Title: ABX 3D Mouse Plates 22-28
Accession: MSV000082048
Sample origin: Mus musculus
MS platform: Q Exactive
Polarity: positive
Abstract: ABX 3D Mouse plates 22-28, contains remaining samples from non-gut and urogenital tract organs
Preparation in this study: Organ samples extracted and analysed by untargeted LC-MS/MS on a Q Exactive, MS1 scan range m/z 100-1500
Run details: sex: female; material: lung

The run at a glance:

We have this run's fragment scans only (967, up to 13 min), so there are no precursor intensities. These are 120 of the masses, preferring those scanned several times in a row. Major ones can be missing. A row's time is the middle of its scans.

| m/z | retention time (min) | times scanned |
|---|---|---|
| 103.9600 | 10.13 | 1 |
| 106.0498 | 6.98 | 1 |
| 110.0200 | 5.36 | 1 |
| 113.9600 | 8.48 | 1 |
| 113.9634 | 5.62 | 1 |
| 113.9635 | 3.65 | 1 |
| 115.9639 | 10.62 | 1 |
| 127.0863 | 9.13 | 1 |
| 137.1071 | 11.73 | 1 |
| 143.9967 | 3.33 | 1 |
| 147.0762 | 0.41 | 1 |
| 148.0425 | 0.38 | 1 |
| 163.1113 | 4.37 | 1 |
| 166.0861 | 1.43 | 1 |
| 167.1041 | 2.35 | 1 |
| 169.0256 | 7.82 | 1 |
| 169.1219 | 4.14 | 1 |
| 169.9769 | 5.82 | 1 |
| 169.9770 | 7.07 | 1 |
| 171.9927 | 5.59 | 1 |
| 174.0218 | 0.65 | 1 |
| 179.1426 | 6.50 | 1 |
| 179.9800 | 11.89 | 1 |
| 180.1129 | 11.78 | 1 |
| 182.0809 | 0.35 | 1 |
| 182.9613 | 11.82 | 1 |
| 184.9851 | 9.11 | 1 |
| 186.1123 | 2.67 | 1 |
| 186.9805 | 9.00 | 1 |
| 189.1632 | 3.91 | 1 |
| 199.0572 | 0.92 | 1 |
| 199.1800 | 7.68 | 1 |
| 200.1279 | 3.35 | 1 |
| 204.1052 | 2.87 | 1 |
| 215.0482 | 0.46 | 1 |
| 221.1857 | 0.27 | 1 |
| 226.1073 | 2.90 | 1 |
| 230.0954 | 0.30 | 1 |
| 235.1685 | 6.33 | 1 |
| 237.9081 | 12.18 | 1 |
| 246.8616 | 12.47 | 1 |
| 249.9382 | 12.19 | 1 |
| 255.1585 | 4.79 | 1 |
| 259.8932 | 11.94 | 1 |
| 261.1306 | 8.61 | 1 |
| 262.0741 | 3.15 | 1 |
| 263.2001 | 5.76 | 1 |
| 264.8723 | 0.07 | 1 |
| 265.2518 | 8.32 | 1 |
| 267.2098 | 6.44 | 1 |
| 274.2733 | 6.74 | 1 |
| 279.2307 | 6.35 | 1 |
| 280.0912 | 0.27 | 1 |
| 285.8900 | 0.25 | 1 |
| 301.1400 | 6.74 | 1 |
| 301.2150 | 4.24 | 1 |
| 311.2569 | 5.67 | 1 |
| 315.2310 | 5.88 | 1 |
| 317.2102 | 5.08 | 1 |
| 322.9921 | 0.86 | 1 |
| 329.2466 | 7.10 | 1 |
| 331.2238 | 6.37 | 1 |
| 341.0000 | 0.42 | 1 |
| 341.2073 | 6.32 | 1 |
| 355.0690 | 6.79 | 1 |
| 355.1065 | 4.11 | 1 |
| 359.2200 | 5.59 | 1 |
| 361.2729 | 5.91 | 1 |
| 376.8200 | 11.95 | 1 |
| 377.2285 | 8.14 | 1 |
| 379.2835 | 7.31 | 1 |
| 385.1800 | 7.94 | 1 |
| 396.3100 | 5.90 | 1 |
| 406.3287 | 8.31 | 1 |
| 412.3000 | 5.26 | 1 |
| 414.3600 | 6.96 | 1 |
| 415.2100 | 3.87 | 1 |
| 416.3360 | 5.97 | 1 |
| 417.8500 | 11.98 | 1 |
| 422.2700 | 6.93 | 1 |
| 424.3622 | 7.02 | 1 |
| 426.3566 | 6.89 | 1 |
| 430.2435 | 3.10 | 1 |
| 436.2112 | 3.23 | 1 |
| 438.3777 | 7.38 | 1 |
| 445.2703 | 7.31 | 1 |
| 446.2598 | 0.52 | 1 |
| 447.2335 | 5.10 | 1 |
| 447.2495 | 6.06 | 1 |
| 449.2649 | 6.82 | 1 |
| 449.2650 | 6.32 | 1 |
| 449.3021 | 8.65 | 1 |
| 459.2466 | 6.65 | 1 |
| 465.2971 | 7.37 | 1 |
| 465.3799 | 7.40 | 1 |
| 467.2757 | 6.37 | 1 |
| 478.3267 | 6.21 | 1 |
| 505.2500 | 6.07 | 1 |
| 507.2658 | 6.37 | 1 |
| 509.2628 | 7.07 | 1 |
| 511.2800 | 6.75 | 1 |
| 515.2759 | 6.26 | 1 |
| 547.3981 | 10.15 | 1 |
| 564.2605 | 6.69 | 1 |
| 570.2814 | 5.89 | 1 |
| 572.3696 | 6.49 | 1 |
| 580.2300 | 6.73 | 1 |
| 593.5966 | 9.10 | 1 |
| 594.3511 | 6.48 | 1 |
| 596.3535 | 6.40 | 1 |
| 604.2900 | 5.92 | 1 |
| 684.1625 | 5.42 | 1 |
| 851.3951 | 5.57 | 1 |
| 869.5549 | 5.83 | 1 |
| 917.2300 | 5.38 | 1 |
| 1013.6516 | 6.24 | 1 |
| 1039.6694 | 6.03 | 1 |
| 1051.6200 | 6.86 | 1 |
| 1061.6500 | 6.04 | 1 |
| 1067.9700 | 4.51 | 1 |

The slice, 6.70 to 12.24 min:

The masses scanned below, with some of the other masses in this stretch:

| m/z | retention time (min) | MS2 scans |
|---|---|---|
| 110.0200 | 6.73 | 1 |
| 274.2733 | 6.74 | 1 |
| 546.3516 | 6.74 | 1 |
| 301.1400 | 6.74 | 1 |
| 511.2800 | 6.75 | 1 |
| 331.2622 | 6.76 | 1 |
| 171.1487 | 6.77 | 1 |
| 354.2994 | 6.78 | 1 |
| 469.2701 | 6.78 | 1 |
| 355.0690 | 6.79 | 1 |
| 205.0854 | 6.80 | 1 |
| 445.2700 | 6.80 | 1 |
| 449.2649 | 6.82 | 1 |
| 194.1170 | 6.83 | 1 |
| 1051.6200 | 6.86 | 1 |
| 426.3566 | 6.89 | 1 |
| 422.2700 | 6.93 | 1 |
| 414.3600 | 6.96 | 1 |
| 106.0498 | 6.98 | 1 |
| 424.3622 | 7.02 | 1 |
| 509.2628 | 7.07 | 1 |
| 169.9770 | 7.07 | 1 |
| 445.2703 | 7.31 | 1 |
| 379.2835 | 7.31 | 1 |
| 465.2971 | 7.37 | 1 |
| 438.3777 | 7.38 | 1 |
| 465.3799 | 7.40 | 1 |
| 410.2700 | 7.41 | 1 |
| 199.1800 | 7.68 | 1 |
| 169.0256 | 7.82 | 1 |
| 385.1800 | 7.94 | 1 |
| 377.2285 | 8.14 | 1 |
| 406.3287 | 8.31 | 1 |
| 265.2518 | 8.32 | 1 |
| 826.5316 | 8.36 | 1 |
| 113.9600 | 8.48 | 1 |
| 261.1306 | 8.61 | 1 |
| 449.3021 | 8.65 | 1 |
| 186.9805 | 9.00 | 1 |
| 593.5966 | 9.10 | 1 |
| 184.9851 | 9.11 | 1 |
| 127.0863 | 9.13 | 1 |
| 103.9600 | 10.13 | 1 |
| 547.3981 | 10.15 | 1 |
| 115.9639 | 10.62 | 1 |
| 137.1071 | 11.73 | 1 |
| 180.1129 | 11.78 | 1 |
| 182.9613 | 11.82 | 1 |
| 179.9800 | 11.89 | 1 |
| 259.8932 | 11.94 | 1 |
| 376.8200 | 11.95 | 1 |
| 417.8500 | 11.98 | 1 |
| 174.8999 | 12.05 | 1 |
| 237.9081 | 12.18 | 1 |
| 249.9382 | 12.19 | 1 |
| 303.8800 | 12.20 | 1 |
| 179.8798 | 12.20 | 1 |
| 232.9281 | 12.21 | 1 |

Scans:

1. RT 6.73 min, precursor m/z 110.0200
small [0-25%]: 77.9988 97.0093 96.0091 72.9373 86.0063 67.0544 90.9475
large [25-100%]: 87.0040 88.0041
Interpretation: Likely inorganic or metal-containing ion. This scan alone may not settle the call.

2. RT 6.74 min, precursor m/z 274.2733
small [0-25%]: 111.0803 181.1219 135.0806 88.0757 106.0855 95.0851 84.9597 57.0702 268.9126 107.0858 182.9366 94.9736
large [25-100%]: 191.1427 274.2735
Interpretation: Composition C16H36NO2+; not identified further. Some main peaks are unassigned, so the spectrum may be mixed.

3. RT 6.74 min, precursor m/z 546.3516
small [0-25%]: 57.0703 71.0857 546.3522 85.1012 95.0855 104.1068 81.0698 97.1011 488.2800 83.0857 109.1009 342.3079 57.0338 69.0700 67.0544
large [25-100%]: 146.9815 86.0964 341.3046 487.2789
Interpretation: C26H54NNaO7P+; most likely C26H54NO7P as [M+Na]+. No structure assigned. Likely class: Glycerophospholipids.
Assigned peaks:
- 57.0703 C4H9+
- 71.0857 C5H11+
- 81.0698 C6H9+
- 85.1012 C6H13+
- 86.0964 C5H12N+
- 95.0855 C7H11+
- 97.1011 C7H13+
- 104.1068 C5H14NO+
- 146.9815 C2H5NaO4P+
- 341.3046 C21H41O3+
- 487.2789 C23H45NaO7P+
- 546.3522 precursor

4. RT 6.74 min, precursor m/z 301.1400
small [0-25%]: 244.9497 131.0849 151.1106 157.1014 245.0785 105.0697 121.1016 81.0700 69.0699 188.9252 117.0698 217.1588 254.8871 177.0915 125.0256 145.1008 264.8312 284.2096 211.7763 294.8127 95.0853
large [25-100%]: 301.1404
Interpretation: Ion formula probably C16H22NaO4+.
Assigned peaks:
- 69.0699 C5H9+
- 81.0700 C6H9+
- 95.0853 C7H11+
- 105.0697 C8H9+
- 117.0698 C9H9+
- 121.1016 C9H13+
- 131.0849 C10H11+
- 145.1008 C11H13+
- 151.1106 C10H15O+
- 157.1014 C12H13+
- 177.0915 C11H13O2+
- 217.1588 C15H21O+
- 245.0785 C12H14NaO4+
- 301.1404 precursor

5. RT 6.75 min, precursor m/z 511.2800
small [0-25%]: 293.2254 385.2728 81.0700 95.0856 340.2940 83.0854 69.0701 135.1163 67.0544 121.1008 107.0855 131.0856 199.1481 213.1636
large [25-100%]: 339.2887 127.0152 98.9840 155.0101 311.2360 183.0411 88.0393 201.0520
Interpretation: Ion formula probably C27H44O7P+.
Assigned peaks:
- 67.0544 C5H7+
- 69.0701 C5H9+
- 81.0700 C6H9+
- 83.0854 C6H11+
- 95.0856 C7H11+
- 98.9840 H4O4P+
- 107.0855 C8H11+
- 121.1008 C9H13+
- 127.0152 C2H8O4P+
- 131.0856 C10H11+
- 135.1163 C10H15+
- 155.0101 C3H8O5P+
- 183.0411 C5H12O5P+
- 199.1481 C15H19+
- 201.0520 C5H14O6P+
- 213.1636 C16H21+
- 293.2254 C22H29+
- 311.2360 C22H31O+
- 339.2887 C21H39O3+
- 385.2728 C25H37O3+
Structure candidates for C27H43O7P [M+H]+, most likely first:
- CCC=CCC=CCC=CCC=CCC=CCC=CCCC(=O)OCC(O)COP(=O)(O)OCC (in silico) (0.18)
- something else (0.82)

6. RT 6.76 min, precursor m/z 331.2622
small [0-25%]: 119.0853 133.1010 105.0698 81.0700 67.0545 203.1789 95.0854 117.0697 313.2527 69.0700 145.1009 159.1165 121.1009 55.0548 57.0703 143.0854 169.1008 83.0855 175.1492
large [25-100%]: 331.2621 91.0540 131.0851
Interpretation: C22H35O2+; most likely C22H34O2 as [M+H]+. No structure assigned.
Assigned peaks:
- 55.0548 C4H7+
- 57.0703 C4H9+
- 67.0545 C5H7+
- 69.0700 C5H9+
- 81.0700 C6H9+
- 83.0855 C6H11+
- 91.0540 C7H7+
- 95.0854 C7H11+
- 105.0698 C8H9+
- 117.0697 C9H9+
- 119.0853 C9H11+
- 121.1009 C9H13+
- 131.0851 C10H11+
- 133.1010 C10H13+
- 143.0854 C11H11+
- 145.1009 C11H13+
- 159.1165 C12H15+
- 169.1008 C13H13+
- 203.1789 C15H23+
- 313.2527 C22H33O+
- 331.2621 precursor

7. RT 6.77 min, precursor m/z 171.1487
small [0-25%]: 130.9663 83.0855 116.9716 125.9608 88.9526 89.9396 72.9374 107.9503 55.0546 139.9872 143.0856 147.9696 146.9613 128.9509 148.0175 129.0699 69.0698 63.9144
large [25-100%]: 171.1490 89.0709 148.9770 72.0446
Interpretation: Tentatively 3-Cyclohexyl-1,1-dimethylurea, CN(C)C(=O)NC1CCCCC1 (C9H18N2O, [M+H]+).
Assigned peaks:
- 55.0546 C4H7+
- 72.0446 C3H6NO+
- 83.0855 C6H11+
- 89.0709 C3H9N2O+
- 171.1490 precursor
Structure candidates for C9H18N2O [M+H]+, most likely first:
- 3-Cyclohexyl-1,1-dimethylurea, CN(C)C(=O)NC1CCCCC1 (0.59)
- something else (0.41)

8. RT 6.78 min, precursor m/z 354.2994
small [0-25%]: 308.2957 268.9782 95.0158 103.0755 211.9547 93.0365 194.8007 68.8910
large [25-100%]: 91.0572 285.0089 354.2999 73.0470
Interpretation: Ion formula probably C21H40NO3+. This scan alone may not settle the call. Some main peaks are unassigned, so the spectrum may be mixed.

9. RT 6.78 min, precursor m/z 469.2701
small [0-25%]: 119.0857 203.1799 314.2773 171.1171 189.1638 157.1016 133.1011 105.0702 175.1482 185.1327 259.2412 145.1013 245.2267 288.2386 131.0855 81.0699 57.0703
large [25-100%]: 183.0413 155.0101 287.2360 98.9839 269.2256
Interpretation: Ion formula probably C25H42O6P+. This ion alone may not settle the call.
Assigned peaks:
- 98.9839 H4O4P+
- 105.0702 C8H9+
- 119.0857 C9H11+
- 133.1011 C10H13+
- 155.0101 C3H8O5P+
- 157.1016 C12H13+
- 171.1171 C13H15+
- 175.1482 C13H19+
- 183.0413 C5H12O5P+
- 185.1327 C14H17+
- 189.1638 C14H21+
- 203.1799 C15H23+
- 259.2412 C19H31+
- 269.2256 C20H29+
- 287.2360 C20H31O+

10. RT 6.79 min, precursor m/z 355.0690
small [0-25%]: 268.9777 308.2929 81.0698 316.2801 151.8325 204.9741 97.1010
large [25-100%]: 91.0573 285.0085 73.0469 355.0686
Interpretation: Likely siloxane background ion.

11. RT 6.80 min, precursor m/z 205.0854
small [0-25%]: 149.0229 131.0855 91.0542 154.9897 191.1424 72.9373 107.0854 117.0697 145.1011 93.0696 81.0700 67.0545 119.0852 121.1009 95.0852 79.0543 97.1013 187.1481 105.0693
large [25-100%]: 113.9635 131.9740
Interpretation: Composition C12H13O3+; not identified further. Some main peaks are unassigned, so the spectrum may be mixed.

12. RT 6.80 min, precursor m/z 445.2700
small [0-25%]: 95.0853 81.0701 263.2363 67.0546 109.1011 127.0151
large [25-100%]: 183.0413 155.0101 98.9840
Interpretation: Ion formula probably C23H42O6P+. This ion alone may not settle the call.
Assigned peaks:
- 81.0701 C6H9+
- 95.0853 C7H11+
- 98.9840 H4O4P+
- 155.0101 C3H8O5P+
- 183.0413 C5H12O5P+
- 263.2363 C18H31O+

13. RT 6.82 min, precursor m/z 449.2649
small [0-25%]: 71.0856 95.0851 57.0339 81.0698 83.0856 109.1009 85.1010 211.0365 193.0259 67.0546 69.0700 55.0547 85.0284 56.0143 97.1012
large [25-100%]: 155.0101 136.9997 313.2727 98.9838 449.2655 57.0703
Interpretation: Fragments with one fitting formula: 109.1009 C8H13+, 95.0851 C7H11+, 85.1010 C6H13+, 83.0856 C6H11+, 81.0698 C6H9+, 71.0856 C5H11+, 67.0546 C5H7+, 57.0703 C4H9+, 57.0339 C3H5O+. Candidate ion formulas, none certain: C22H42O7P+ 0.33. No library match.

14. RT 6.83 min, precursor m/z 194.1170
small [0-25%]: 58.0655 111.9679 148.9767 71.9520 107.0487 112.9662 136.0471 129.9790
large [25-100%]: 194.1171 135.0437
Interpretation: Tentatively (4-carboxyphenyl)methyl-trimethylazanium, C[N+](C)(C)Cc1ccc(C(=O)O)cc1 (C11H16NO2, [M]+).
Assigned peaks:
- 58.0655 C3H8N+
- 135.0437 C8H7O2+
- 194.1171 precursor
Structure candidates for C11H16NO2 [M]+, most likely first:
- (4-carboxyphenyl)methyl-trimethylazanium, C[N+](C)(C)Cc1ccc(C(=O)O)cc1 (0.57)
- (3-carboxyphenyl)methyl-trimethylazanium, C[N+](C)(C)Cc1cccc(C(=O)O)c1 (0.06)
- something else (0.37)

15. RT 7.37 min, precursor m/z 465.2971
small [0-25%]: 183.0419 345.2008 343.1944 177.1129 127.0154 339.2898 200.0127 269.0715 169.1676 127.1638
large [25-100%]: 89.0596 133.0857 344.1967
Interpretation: Ion formula probably C23H46O7P+.
Assigned peaks:
- 89.0596 C4H9O2+
- 127.0154 C2H8O4P+
- 133.0857 C6H13O3+
- 177.1129 C8H17O4+
- 183.0419 C5H12O5P+
- 339.2898 C21H39O3+

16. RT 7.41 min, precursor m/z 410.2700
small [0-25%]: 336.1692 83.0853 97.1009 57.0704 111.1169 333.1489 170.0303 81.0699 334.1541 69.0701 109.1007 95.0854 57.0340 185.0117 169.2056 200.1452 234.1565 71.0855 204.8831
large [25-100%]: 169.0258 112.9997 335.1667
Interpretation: Fragments with one fitting formula: 111.1169 C8H15+, 97.1009 C7H13+, 83.0853 C6H11+, 81.0699 C6H9+, 69.0701 C5H9+, 57.0704 C4H9+. Formula: undetermined. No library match.

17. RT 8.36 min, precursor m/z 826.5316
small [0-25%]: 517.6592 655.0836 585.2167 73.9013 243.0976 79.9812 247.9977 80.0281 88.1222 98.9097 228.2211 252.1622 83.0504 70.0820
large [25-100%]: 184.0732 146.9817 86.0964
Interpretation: Ion formula probably C46H78NNaO8P+. This ion alone may not settle the call.
Assigned peaks:
- 86.0964 C5H12N+
- 146.9817 C2H5NaO4P+

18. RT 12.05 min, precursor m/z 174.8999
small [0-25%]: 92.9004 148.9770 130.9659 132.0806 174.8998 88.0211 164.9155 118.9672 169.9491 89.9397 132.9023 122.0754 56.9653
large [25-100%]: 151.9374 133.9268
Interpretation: Likely inorganic or metal-containing ion.

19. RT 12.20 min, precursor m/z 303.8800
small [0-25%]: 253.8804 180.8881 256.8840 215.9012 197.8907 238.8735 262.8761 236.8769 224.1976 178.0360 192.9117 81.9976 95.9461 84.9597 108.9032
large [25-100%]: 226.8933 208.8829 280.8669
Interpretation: Likely inorganic or metal-containing ion.

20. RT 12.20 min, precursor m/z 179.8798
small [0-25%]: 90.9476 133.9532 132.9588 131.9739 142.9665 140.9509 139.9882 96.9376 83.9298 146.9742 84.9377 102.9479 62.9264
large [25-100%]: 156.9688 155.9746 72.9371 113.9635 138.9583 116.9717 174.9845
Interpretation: Likely inorganic or metal-containing ion.

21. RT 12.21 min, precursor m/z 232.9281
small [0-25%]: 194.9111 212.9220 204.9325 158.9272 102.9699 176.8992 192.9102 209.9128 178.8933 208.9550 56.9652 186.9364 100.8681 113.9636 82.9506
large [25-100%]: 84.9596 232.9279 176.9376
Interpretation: Likely inorganic or metal-containing ion.

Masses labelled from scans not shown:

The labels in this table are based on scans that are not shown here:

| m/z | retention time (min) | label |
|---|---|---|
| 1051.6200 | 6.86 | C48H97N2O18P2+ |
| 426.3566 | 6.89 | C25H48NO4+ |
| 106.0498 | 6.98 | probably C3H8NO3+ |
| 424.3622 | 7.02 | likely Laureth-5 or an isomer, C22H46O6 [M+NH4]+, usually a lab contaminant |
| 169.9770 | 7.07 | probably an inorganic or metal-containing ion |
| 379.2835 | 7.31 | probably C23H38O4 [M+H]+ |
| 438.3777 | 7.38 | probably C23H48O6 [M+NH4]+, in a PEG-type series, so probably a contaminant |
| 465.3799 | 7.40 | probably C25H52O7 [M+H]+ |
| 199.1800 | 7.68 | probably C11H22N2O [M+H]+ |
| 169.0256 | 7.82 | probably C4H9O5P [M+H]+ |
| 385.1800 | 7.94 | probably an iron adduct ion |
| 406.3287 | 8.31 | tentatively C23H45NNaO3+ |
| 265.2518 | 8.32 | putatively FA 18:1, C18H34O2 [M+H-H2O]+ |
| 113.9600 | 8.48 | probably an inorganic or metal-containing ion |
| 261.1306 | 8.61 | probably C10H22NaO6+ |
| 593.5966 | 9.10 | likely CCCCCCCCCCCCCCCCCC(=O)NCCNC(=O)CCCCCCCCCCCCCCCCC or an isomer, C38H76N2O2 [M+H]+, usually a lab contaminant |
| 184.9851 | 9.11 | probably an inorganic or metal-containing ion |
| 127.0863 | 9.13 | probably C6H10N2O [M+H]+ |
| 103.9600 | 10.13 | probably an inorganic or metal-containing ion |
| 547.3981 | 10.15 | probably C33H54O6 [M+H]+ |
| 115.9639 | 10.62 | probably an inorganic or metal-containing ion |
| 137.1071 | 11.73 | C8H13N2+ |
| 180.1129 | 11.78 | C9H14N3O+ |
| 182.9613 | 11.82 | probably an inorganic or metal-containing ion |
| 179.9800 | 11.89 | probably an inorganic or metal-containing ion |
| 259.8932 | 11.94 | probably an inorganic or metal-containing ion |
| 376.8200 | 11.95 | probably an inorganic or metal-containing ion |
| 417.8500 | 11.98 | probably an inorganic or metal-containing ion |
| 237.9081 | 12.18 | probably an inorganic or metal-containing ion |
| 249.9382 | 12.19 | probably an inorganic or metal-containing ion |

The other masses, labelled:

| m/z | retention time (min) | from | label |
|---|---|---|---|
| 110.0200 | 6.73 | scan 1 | probably an inorganic or metal-containing ion |
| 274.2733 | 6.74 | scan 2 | probably C16H36NO2+ (the spectrum may be mixed) |
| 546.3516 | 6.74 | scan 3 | probably C26H54NO7P [M+Na]+ |
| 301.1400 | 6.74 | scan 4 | tentatively C16H22NaO4+ |
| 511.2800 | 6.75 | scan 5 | tentatively C27H44O7P+ |
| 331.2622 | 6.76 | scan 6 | probably C22H34O2 [M+H]+ |
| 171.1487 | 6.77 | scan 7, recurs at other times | tentatively 3-Cyclohexyl-1,1-dimethylurea, C9H18N2O [M+H]+ (perhaps background, or a peak's tail) |
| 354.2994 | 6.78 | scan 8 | tentatively C21H40NO3+ (the spectrum may be mixed) |
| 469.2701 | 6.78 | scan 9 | tentatively C25H42O6P+ |
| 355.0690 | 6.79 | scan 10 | probably a siloxane background ion |
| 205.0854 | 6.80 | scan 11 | probably C12H13O3+ (the spectrum may be mixed) |
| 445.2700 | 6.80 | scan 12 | tentatively C23H42O6P+ |
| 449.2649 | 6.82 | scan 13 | unknown |
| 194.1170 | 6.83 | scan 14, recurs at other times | tentatively (4-carboxyphenyl)methyl-trimethylazanium, C11H16NO2 [M]+, usually a lab contaminant (perhaps background, or a peak's tail) |
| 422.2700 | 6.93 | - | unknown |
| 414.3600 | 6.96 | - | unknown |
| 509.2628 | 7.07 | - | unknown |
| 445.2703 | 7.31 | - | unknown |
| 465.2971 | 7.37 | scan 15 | tentatively C23H46O7P+ |
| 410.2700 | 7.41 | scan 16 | unknown |
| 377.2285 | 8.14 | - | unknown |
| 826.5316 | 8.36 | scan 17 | tentatively C46H78NNaO8P+ |
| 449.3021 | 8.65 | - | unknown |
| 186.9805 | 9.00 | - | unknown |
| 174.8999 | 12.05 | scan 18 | probably an inorganic or metal-containing ion |
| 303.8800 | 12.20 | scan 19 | probably an inorganic or metal-containing ion |
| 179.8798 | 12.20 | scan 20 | probably an inorganic or metal-containing ion |
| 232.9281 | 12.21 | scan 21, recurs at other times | probably an inorganic or metal-containing ion (perhaps background, or a peak's tail) |